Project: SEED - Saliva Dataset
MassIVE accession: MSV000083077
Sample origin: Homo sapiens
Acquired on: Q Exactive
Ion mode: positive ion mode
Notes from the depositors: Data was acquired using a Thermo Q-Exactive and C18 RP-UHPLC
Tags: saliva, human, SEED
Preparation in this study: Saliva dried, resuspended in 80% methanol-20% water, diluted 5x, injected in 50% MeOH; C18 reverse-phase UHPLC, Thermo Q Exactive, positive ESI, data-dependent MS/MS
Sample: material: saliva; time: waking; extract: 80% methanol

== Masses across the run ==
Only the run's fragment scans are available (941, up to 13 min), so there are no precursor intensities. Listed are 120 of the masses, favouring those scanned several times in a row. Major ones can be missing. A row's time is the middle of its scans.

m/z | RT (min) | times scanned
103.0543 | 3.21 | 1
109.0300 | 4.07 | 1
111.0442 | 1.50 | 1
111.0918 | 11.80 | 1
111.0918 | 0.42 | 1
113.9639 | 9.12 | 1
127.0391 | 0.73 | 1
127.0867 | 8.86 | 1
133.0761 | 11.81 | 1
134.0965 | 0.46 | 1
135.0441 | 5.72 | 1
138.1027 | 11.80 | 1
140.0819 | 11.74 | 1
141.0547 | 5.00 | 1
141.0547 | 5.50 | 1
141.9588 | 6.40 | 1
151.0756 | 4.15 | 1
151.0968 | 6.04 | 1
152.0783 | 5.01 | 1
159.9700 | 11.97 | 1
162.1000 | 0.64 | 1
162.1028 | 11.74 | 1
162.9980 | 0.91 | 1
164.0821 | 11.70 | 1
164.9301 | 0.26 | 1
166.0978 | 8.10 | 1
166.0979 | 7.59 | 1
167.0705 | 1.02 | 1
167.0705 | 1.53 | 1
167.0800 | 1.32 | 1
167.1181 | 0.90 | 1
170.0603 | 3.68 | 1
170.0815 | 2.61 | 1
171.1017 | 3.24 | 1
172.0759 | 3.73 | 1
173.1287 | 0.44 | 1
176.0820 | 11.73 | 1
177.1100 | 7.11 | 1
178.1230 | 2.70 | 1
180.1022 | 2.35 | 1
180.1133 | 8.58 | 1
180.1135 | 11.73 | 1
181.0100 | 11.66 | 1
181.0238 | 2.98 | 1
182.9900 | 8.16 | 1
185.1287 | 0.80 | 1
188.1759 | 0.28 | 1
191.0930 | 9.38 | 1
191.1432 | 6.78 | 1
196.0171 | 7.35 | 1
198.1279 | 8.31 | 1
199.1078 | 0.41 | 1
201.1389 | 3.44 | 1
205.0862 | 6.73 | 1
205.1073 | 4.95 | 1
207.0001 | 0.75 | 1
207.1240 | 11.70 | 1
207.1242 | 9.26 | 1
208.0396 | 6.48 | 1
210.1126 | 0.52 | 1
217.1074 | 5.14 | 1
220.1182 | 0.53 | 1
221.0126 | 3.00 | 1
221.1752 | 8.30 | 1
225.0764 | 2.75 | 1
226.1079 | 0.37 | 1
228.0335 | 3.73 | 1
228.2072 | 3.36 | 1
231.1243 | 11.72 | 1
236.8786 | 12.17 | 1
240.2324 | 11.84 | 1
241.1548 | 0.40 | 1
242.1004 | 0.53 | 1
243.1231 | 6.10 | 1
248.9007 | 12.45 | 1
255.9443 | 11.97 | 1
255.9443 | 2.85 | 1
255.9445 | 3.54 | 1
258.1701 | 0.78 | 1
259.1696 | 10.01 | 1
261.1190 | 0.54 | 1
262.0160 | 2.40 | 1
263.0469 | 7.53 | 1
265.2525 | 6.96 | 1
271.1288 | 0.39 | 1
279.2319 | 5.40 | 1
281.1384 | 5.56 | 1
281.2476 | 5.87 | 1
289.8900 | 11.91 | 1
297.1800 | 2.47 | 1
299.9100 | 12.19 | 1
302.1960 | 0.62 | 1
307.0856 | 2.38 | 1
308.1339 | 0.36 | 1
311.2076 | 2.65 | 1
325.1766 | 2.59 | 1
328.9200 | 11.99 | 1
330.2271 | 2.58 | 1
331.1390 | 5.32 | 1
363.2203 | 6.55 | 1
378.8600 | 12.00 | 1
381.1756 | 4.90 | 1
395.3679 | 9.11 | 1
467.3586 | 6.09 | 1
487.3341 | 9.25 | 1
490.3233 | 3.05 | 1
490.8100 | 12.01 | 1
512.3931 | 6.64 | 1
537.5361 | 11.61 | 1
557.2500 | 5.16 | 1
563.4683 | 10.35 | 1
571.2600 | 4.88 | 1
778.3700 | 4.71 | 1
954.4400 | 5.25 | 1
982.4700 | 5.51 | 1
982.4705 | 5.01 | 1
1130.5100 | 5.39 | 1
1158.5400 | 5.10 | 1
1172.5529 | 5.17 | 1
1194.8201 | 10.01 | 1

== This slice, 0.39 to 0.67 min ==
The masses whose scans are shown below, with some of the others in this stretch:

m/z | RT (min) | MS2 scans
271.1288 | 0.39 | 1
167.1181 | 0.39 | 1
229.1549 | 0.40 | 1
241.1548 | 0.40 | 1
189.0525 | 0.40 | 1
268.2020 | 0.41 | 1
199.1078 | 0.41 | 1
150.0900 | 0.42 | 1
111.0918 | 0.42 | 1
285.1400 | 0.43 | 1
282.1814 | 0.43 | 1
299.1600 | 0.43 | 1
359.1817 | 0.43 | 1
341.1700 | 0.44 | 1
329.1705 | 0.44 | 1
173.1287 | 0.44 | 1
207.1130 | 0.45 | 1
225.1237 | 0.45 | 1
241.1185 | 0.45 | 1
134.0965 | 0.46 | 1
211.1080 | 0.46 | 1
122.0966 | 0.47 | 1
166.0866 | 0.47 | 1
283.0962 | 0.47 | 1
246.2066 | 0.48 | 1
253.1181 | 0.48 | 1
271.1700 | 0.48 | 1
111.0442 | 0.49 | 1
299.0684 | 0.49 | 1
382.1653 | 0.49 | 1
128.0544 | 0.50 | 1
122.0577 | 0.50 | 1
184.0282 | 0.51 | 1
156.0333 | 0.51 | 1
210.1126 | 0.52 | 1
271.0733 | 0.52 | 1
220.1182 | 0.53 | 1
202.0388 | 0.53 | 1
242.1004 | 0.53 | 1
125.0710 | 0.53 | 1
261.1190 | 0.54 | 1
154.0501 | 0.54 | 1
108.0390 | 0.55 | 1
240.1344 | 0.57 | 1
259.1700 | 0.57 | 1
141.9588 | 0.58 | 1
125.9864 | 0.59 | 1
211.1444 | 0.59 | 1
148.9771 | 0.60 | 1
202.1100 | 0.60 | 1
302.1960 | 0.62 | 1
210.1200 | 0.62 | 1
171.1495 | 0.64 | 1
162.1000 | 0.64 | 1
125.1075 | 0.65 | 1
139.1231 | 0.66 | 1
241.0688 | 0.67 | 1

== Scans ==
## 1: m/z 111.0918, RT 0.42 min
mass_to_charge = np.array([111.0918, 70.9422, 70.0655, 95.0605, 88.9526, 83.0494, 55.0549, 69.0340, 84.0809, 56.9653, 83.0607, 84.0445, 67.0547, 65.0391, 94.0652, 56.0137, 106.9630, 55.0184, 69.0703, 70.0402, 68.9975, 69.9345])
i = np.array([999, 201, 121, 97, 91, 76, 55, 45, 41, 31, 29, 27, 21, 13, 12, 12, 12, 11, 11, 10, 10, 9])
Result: Composition C6H11N2+; not identified further.

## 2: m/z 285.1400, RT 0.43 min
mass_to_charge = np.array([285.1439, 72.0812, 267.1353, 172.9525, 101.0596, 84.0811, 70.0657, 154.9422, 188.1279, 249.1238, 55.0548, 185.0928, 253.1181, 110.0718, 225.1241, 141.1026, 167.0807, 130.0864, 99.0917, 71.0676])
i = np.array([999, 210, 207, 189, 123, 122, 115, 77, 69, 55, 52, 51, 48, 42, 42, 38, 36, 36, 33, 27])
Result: Low-mass fragments fit 141.1026 C7H13N2O+, 130.0864 C6H12NO2+, 110.0718 C5H8N3+, 101.0596 C5H9O2+, 84.0811 C5H10N+, 72.0812 C4H10N+, 70.0657 C4H8N+. Commonly read as 110.0718 (histidine immonium), 84.0811 (lysine or pipecolate immonium), 70.0657 (proline immonium), though other structures fit. No formula scored well. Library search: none.

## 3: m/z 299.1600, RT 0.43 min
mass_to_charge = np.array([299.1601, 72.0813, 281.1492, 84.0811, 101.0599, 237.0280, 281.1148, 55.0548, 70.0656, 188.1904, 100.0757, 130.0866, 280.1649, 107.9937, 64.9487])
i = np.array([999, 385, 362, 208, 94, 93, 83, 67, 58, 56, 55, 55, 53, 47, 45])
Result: Tentative composition C14H23N2O5+. A better scan would help confirm this. Confidence 0.88.
Peak assignments:
m/z 55.0548 C4H7+
m/z 70.0656 C4H8N+
m/z 72.0813 C4H10N+
m/z 84.0811 C5H10N+
m/z 100.0757 C5H10NO+
m/z 101.0599 C5H9O2+
m/z 107.9937 CH2NO5+
m/z 130.0866 C6H12NO2+
m/z 281.1492 C14H21N2O4+ (loss of H2O)
m/z 299.1601 C14H23N2O5+ precursor

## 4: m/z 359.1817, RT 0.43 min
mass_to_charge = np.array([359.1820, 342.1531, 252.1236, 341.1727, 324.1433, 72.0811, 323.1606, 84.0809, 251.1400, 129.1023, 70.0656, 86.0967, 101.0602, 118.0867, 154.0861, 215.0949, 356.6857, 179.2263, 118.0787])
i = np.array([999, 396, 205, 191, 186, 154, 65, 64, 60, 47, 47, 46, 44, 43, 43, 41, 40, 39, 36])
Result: Tentative composition C16H27N2O7+. This ion alone may not settle the call. Confidence 0.62.
Peak assignments:
m/z 70.0656 C4H8N+
m/z 72.0811 C4H10N+
m/z 84.0809 C5H10N+
m/z 86.0967 C5H12N+
m/z 101.0602 C5H9O2+
m/z 118.0867 C5H12NO2+
m/z 129.1023 C6H13N2O+
m/z 154.0861 C8H12NO2+
m/z 215.0949 C13H13NO2+•
m/z 251.1400 C13H19N2O3+
m/z 252.1236 C13H18NO4+
m/z 323.1606 C16H23N2O5+ (loss of 2 H2O)
m/z 359.1820 C16H27N2O7+ precursor

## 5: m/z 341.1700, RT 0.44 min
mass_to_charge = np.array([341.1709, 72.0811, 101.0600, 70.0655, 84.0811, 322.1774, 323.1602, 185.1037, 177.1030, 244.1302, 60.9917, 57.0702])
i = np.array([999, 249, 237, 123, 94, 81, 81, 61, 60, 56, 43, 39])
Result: Precursor loses H2O to 323.1602. Low-mass fragments fit 101.0600 C5H9O2+, 84.0811 C5H10N+, 72.0811 C4H10N+, 70.0655 C4H8N+, 57.0702 C4H9+. Commonly read as 84.0811 (lysine or pipecolate immonium), 70.0655 (proline immonium), though other structures fit. No formula scored well. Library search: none.

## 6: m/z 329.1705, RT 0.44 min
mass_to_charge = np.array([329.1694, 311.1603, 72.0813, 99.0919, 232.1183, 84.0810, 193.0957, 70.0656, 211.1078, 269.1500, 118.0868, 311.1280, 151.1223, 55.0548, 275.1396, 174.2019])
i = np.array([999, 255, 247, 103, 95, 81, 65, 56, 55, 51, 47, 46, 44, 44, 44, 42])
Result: Precursor loses H2O to 311.1603, 3 H2O to 275.1396, C2H4O2 to 269.1500. Candidate ion formulas, none certain: C15H25N2O6+ 0.85. Top candidate: [M+H]+ of C15H24N2O6. Assuming C15H25N2O6+: fragments: 311.1603 C15H23N2O5+, 275.1396 C15H19N2O3+, 269.1500 C13H21N2O4+, 232.1183 C10H18NO5+, 211.1078 C10H15N2O3+, 151.1223 C9H15N2+, 118.0868 C5H12NO2+, 99.0919 C5H11N2+, 84.0810 C5H10N+, 72.0813 C4H10N+, 70.0656 C4H8N+, 55.0548 C4H7+. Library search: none.

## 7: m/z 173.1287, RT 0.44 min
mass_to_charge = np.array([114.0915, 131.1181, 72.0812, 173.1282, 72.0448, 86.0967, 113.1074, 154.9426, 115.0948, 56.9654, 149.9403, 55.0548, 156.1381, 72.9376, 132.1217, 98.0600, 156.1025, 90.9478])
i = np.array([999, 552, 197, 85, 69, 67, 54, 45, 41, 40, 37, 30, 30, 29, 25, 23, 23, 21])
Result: [M+H]+, C8H16N2O2, CC(=O)NCCCCNC(C)=O, N-(4-acetamidobutyl)acetamide [level 2]. Belongs to Organic acids and derivatives > Carboxylic acids and derivatives.
Peak assignments:
m/z 72.0448 C3H6NO+
m/z 72.0812 C4H10N+
m/z 86.0967 C5H12N+ (loss of C3H5NO2)
m/z 98.0600 C5H8NO+ (loss of C3H9NO)
m/z 113.1074 C6H13N2+ (loss of C2H4O2)
m/z 114.0915 C6H12NO+ from *CCCCNC(C)=O
m/z 131.1181 C6H15N2O+ (loss of C2H2O)
m/z 173.1282 C8H17N2O2+ precursor

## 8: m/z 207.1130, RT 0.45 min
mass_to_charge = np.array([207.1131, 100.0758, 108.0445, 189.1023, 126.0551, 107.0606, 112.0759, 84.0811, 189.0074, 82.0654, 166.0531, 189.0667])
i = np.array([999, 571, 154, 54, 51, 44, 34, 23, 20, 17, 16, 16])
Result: Composition C11H15N2O2+; not identified further. Confidence 1.00.
Peak assignments:
m/z 84.0811 C5H10N+
m/z 100.0758 C5H10NO+
m/z 107.0606 C6H7N2+
m/z 108.0445 C6H6NO+ (loss of C5H9NO)
m/z 112.0759 C6H10NO+ (loss of C5H5NO)
m/z 126.0551 C6H8NO2+ (loss of C5H7N)
m/z 189.1023 C11H13N2O+ (loss of H2O)
m/z 207.1131 C11H15N2O2+ precursor

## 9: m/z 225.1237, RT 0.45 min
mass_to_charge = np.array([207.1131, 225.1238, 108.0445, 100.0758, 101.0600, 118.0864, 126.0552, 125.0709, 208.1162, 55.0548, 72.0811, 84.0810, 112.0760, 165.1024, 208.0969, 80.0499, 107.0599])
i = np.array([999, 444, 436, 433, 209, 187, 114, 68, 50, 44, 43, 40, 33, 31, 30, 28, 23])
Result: Composition C11H17N2O3+; not identified further. Confidence 1.00.
Peak assignments:
m/z 55.0548 C4H7+
m/z 72.0811 C4H10N+
m/z 84.0810 C5H10N+
m/z 100.0758 C5H10NO+
m/z 101.0600 C5H9O2+
m/z 108.0445 C6H6NO+
m/z 118.0864 C5H12NO2+
m/z 125.0709 C6H9N2O+
m/z 126.0552 C6H8NO2+ (loss of C5H9NO)
m/z 207.1131 C11H15N2O2+ (loss of H2O)
m/z 225.1238 C11H17N2O3+ precursor

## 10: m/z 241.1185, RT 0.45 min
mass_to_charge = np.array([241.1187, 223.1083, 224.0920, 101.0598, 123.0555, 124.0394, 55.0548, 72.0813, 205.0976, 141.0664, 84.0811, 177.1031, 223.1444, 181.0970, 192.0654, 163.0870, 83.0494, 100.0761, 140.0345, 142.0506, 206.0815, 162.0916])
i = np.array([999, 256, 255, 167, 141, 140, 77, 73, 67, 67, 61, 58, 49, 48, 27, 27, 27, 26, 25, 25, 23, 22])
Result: Composition C11H17N2O4+; not identified further. Confidence 0.99.
Peak assignments:
m/z 55.0548 C4H7+
m/z 72.0813 C4H10N+
m/z 83.0494 C5H7O+
m/z 84.0811 C5H10N+
m/z 100.0761 C5H10NO+
m/z 101.0598 C5H9O2+
m/z 123.0555 C6H7N2O+
m/z 124.0394 C6H6NO2+
m/z 140.0345 C6H6NO3+
m/z 141.0664 C6H9N2O2+
m/z 142.0506 C6H8NO3+ (loss of C5H9NO)
m/z 162.0916 C10H12NO+ (loss of CH5NO3)
m/z 163.0870 C9H11N2O+ (loss of C2H6O3)
m/z 177.1031 C10H13N2O+ (loss of CH2O2 + H2O)
m/z 181.0970 C9H13N2O2+ (loss of C2H4O2)
m/z 192.0654 C10H10NO3+
m/z 205.0976 C11H13N2O2+ (loss of 2 H2O)
m/z 206.0815 C11H12NO3+ (loss of H2O + NH3)
m/z 223.1083 C11H15N2O3+ (loss of H2O)
m/z 224.0920 C11H14NO4+ (loss of NH3)
m/z 241.1187 C11H17N2O4+ precursor

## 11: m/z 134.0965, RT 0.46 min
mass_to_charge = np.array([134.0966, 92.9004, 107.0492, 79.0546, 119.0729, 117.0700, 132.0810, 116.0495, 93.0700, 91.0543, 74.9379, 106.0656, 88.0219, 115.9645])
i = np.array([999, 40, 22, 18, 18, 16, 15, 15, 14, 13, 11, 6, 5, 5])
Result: Composition C9H12N+; not identified further.

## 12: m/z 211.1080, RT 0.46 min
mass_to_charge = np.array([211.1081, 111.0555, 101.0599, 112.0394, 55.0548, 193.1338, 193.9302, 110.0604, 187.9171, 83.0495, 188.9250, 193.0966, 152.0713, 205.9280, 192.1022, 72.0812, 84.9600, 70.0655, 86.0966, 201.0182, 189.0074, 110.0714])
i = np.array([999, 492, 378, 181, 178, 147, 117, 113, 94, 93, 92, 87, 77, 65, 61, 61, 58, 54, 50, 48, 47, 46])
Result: Ion C10H15N2O3+, likely [M+H]+ of C10H14N2O3; structure open. Confidence 0.81.
Peak assignments:
m/z 55.0548 C4H7+
m/z 70.0655 C4H8N+
m/z 72.0812 C4H10N+
m/z 83.0495 C5H7O+
m/z 86.0966 C5H12N+
m/z 101.0599 C5H9O2+
m/z 110.0604 C6H8NO+
m/z 111.0555 C5H7N2O+
m/z 112.0394 C5H6NO2+ (loss of C5H9NO)
m/z 152.0713 C8H10NO2+ (loss of C2H5NO)
m/z 193.0966 C10H13N2O2+ (loss of H2O)
m/z 211.1081 C10H15N2O3+ precursor

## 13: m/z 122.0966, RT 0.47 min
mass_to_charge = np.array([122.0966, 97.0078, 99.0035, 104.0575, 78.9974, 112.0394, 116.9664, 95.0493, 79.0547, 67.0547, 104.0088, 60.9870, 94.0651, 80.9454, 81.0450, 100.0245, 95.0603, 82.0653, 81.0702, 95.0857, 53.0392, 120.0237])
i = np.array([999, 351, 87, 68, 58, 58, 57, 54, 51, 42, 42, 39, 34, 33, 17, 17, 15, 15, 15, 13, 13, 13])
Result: Tentative composition C8H12N+. A better scan would help confirm this.

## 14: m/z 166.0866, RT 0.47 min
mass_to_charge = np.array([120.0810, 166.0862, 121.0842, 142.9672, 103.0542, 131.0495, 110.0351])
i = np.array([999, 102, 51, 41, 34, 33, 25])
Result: Composition C9H12NO2+; not identified further. Confidence 1.00. Class: Carboxylic acids and derivatives.
Peak assignments:
m/z 120.0810 C8H10N+ (loss of CH2O2)
m/z 166.0862 C9H12NO2+ precursor

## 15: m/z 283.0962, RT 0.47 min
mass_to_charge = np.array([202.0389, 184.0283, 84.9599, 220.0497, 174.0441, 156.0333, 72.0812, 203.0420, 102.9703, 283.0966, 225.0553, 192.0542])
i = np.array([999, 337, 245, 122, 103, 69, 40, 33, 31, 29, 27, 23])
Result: Reads as calcium adduct ion (CaC11H19N2O4+). Confidence 0.78.

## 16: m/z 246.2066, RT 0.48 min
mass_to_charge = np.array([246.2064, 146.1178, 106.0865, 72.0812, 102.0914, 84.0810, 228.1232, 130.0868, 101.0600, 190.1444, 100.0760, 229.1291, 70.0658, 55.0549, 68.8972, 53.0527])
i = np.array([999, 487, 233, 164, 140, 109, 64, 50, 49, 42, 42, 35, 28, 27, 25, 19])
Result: Composition C13H28NO3+; not identified further. Confidence 0.99.
Peak assignments:
m/z 55.0549 C4H7+
m/z 70.0658 C4H8N+
m/z 72.0812 C4H10N+
m/z 84.0810 C5H10N+
m/z 100.0760 C5H10NO+
m/z 101.0600 C5H9O2+
m/z 102.0914 C5H12NO+
m/z 106.0865 C4H12NO2+
m/z 130.0868 C6H12NO2+
m/z 146.1178 C7H16NO2+
m/z 190.1444 C9H20NO3+ (loss of C4H8)
m/z 246.2064 C13H28NO3+ precursor
Structure candidates for C13H27NO3 [M+H]+, most likely first:
CC1(C)CC(O)CC(C)(C)N1CCOCCO (in silico) (0.13)
CC(C)(O)CON1C(C)(C)CC(O)CC1(C)C (0.04)
not listed (0.83)

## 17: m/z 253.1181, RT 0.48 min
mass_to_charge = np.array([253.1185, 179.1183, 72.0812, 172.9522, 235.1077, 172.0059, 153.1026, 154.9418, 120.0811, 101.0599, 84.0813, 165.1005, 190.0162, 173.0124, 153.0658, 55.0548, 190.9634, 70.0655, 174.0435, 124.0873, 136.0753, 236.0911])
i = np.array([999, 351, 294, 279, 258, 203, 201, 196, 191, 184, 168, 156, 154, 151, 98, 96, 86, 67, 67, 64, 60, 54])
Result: Tentatively H-Phe-Ser-OH, NC(Cc1ccccc1)C(=O)NC(CO)C(=O)O or a related isomer (C12H16N2O4, [M+H]+). Confidence 0.55. Class: Carboxylic acids and derivatives. A better scan would help confirm this.
Peak assignments:
m/z 55.0548 C4H7+
m/z 70.0655 C4H8N+
m/z 72.0812 C4H10N+
m/z 84.0813 C5H10N+
m/z 101.0599 C5H9O2+
m/z 120.0811 C8H10N+
m/z 136.0753 C8H10NO+
m/z 153.0658 C7H9N2O2+
m/z 153.1026 C8H13N2O+
m/z 174.0435 C9H6N2O2+•
m/z 179.1183 C10H15N2O+ (loss of C2H2O3)
m/z 235.1077 C12H15N2O3+ (loss of H2O)
m/z 253.1185 C12H17N2O4+ precursor

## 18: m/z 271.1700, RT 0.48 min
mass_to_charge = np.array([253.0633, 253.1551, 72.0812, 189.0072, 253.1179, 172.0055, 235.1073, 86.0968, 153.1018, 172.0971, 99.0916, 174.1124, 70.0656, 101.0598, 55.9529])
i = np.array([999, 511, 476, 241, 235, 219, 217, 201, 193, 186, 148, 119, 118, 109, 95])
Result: Low-mass fragments fit 101.0598 C5H9O2+, 99.0916 C5H11N2+, 86.0968 C5H12N+, 72.0812 C4H10N+, 70.0656 C4H8N+. Commonly read as 86.0968 (leucine or isoleucine immonium), though other structures fit. No formula scored well. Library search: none.

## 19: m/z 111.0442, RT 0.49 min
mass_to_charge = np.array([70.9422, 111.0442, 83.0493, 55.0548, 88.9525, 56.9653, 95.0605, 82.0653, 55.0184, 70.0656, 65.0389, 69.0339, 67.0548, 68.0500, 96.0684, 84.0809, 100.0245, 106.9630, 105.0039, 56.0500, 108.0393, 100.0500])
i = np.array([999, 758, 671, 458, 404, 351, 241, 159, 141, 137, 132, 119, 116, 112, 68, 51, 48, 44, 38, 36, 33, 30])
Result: Precursor loses CO to 83.0493, C2H2O to 69.0339, CO2 to 67.0548, CH2O2 to 65.0389. Low-mass fragments fit 83.0493 C5H7O+, 69.0339 C4H5O+, 67.0548 C5H7+, 65.0389 C5H5+, 55.0184 C3H3O+. No formula scored well. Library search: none.

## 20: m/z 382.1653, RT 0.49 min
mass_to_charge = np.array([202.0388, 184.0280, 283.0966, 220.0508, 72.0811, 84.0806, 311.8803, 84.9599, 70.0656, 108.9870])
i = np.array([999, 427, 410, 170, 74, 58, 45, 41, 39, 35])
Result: Low-mass fragments fit 84.0806 C5H10N+, 72.0811 C4H10N+. No formula scored well. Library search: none.

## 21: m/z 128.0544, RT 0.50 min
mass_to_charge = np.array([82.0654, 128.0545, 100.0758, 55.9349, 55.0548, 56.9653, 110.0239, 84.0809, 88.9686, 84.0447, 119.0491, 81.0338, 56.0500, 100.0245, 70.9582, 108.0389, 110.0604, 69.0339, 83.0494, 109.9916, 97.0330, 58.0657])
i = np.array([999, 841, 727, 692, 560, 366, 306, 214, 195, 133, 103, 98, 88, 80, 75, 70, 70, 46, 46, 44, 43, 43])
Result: Low-mass fragments fit 82.0654 C5H8N+, 56.0500 C3H6N+, 55.0548 C4H7+. No formula scored well. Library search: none.

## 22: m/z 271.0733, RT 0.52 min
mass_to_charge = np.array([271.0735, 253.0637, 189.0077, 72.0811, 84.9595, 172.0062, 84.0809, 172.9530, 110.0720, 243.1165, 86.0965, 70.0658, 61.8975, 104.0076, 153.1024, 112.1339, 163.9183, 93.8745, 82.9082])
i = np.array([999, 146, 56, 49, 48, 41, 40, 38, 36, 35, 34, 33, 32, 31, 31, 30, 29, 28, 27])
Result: Precursor loses H2O to 253.0637. Low-mass fragments fit 153.1024 C8H13N2O+, 86.0965 C5H12N+, 84.0809 C5H10N+, 72.0811 C4H10N+. Commonly read as 86.0965 (leucine or isoleucine immonium), 84.0809 (lysine or pipecolate immonium), though other structures fit. No formula scored well. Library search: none.

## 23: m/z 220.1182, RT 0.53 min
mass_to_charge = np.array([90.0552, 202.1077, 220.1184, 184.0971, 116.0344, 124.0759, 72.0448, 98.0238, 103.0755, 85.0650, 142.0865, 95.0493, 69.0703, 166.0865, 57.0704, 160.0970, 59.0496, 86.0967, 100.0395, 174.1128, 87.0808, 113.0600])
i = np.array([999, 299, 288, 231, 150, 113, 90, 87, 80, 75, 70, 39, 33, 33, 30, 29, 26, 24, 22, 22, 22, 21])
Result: Level 2: pantothenic acid | C9H17NO5 | [M+H]+ | CC(C)(CO)C(O)C(=O)NCCC(=O)O. Class: Organic oxygen compounds > Organooxygen compounds.
Peak assignments:
m/z 57.0704 C4H9+
m/z 59.0496 C3H7O+
m/z 69.0703 C5H9+
m/z 72.0448 C3H6NO+
m/z 85.0650 C5H9O+
m/z 86.0967 C5H12N+
m/z 87.0808 C5H11O+
m/z 90.0552 C3H8NO2+
m/z 95.0493 C6H7O+
m/z 98.0238 C4H4NO2+
m/z 100.0395 C4H6NO2+
m/z 103.0755 C5H11O2+ from *C(O)C(C)(C)CO
m/z 113.0600 C6H9O2+
m/z 116.0344 C4H6NO3+ from *C(=O)NCCC(=O)O
m/z 124.0759 C7H10NO+
m/z 142.0865 C7H12NO2+ (loss of C2H6O3)
m/z 160.0970 C7H14NO3+ from *CNC(=O)C(O)C(C)(C)CO
m/z 166.0865 C9H12NO2+ (loss of 3 H2O)
m/z 174.1128 C8H16NO3+ (loss of CH2O2)
m/z 184.0971 C9H14NO3+ (loss of 2 H2O)
m/z 202.1077 C9H16NO4+ (loss of H2O)
m/z 220.1184 C9H18NO5+ precursor

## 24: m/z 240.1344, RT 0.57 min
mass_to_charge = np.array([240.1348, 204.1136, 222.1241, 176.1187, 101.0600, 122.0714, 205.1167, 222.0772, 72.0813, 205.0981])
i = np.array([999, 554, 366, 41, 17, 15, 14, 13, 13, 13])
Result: Ion C11H18N3O3+, likely [M+H]+ of C11H17N3O3; structure open. Confidence 0.96.
Peak assignments:
m/z 176.1187 C10H14N3+ (loss of CH2O2 + H2O)
m/z 204.1136 C11H14N3O+ (loss of 2 H2O)
m/z 222.1241 C11H16N3O2+ (loss of H2O)
m/z 240.1348 C11H18N3O3+ precursor

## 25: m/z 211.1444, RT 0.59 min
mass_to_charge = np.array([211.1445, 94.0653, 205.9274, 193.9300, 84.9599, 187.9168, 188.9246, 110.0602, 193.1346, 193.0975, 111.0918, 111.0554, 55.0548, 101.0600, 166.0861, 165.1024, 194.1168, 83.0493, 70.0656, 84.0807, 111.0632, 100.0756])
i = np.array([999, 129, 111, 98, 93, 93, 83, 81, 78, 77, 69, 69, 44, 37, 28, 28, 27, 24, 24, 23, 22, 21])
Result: Composition C11H19N2O2+; not identified further. Confidence 0.96.
Peak assignments:
m/z 55.0548 C4H7+
m/z 70.0656 C4H8N+
m/z 83.0493 C5H7O+
m/z 84.0807 C5H10N+
m/z 94.0653 C6H8N+
m/z 100.0756 C5H10NO+
m/z 101.0600 C5H9O2+
m/z 110.0602 C6H8NO+
m/z 111.0554 C5H7N2O+
m/z 111.0918 C6H11N2+
m/z 165.1024 C9H13N2O+ (loss of C2H6O)
m/z 166.0861 C9H12NO2+ (loss of C2H7N)
m/z 193.1346 C11H17N2O+ (loss of H2O)
m/z 211.1445 C11H19N2O2+ precursor

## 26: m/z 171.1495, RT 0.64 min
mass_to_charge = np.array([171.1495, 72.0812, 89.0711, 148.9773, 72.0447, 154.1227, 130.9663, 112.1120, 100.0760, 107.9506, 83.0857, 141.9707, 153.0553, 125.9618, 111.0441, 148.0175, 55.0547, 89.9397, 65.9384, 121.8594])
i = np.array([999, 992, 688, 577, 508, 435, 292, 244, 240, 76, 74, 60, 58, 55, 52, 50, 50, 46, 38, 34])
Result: Ion C9H19N2O+, likely [M+H]+ of C9H18N2O; structure open. Confidence 0.97.
Peak assignments:
m/z 55.0547 C4H7+
m/z 72.0447 C3H6NO+ (loss of C6H13N)
m/z 72.0812 C4H10N+ (loss of C5H9NO)
m/z 83.0857 C6H11+ (loss of C3H8N2O)
m/z 89.0711 C3H9N2O+ (loss of C6H10)
m/z 100.0760 C5H10NO+ (loss of C4H9N)
m/z 112.1120 C7H14N+ (loss of C2H5NO)
m/z 154.1227 C9H16NO+ (loss of NH3)
m/z 171.1495 C9H19N2O+ precursor

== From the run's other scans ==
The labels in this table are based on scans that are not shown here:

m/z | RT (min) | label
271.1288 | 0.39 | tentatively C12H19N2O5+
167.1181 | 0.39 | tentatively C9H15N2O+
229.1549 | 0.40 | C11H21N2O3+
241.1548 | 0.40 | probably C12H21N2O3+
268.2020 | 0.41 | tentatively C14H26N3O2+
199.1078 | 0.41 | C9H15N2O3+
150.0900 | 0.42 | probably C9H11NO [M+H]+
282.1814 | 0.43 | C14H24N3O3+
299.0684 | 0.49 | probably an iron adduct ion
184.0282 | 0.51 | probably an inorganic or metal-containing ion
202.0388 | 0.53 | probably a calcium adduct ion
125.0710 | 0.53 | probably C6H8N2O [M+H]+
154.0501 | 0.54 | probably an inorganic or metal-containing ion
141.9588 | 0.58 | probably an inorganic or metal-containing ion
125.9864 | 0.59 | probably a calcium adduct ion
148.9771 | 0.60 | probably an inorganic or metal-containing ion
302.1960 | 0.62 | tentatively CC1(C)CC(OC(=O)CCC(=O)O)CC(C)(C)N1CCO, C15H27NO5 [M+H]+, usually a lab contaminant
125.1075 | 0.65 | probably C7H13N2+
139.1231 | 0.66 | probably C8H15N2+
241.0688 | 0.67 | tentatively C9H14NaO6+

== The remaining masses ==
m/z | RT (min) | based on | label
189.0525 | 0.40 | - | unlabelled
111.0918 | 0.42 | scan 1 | probably C6H11N2+
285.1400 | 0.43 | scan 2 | unlabelled
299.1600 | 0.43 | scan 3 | tentatively C14H23N2O5+
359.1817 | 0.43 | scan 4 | tentatively C16H27N2O7+
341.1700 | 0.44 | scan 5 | unlabelled
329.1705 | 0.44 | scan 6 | unlabelled
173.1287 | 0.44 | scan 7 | putatively N-(4-acetamidobutyl)acetamide, C8H16N2O2 [M+H]+
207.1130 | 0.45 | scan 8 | C11H15N2O2+
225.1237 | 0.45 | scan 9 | C11H17N2O3+
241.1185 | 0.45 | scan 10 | C11H17N2O4+
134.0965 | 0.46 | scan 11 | probably C9H12N+
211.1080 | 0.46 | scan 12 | probably C10H14N2O3 [M+H]+
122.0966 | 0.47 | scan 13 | tentatively C8H12N+
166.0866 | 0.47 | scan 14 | C9H12NO2+
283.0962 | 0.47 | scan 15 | probably a calcium adduct ion
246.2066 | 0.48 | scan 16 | C13H28NO3+
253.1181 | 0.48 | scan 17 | tentatively H-Phe-Ser-OH or an isomer, C12H16N2O4 [M+H]+
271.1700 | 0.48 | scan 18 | unlabelled
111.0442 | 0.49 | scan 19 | unlabelled
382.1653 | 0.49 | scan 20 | unlabelled
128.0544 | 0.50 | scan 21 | unlabelled
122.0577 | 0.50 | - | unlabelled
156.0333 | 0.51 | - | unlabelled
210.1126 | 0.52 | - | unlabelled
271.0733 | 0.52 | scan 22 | unlabelled
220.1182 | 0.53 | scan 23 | putatively pantothenic acid, C9H17NO5 [M+H]+
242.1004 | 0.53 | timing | probably [M+Na]+ of the molecule that gives 220.1182 (putatively pantothenic acid)
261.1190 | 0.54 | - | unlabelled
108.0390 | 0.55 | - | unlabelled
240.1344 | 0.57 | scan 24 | probably C11H17N3O3 [M+H]+
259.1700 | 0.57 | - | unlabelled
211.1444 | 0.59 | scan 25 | C11H19N2O2+
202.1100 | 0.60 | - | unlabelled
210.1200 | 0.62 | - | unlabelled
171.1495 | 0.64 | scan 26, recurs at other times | probably C9H18N2O [M+H]+ (perhaps background, or a peak's tail)
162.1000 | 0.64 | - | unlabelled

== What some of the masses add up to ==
- At 0.53 min, 2 masses probably come from one molecule, putatively pantothenic acid (C9H17NO5): 220.1182 [M+H]+ and 242.1004 [M+Na]+.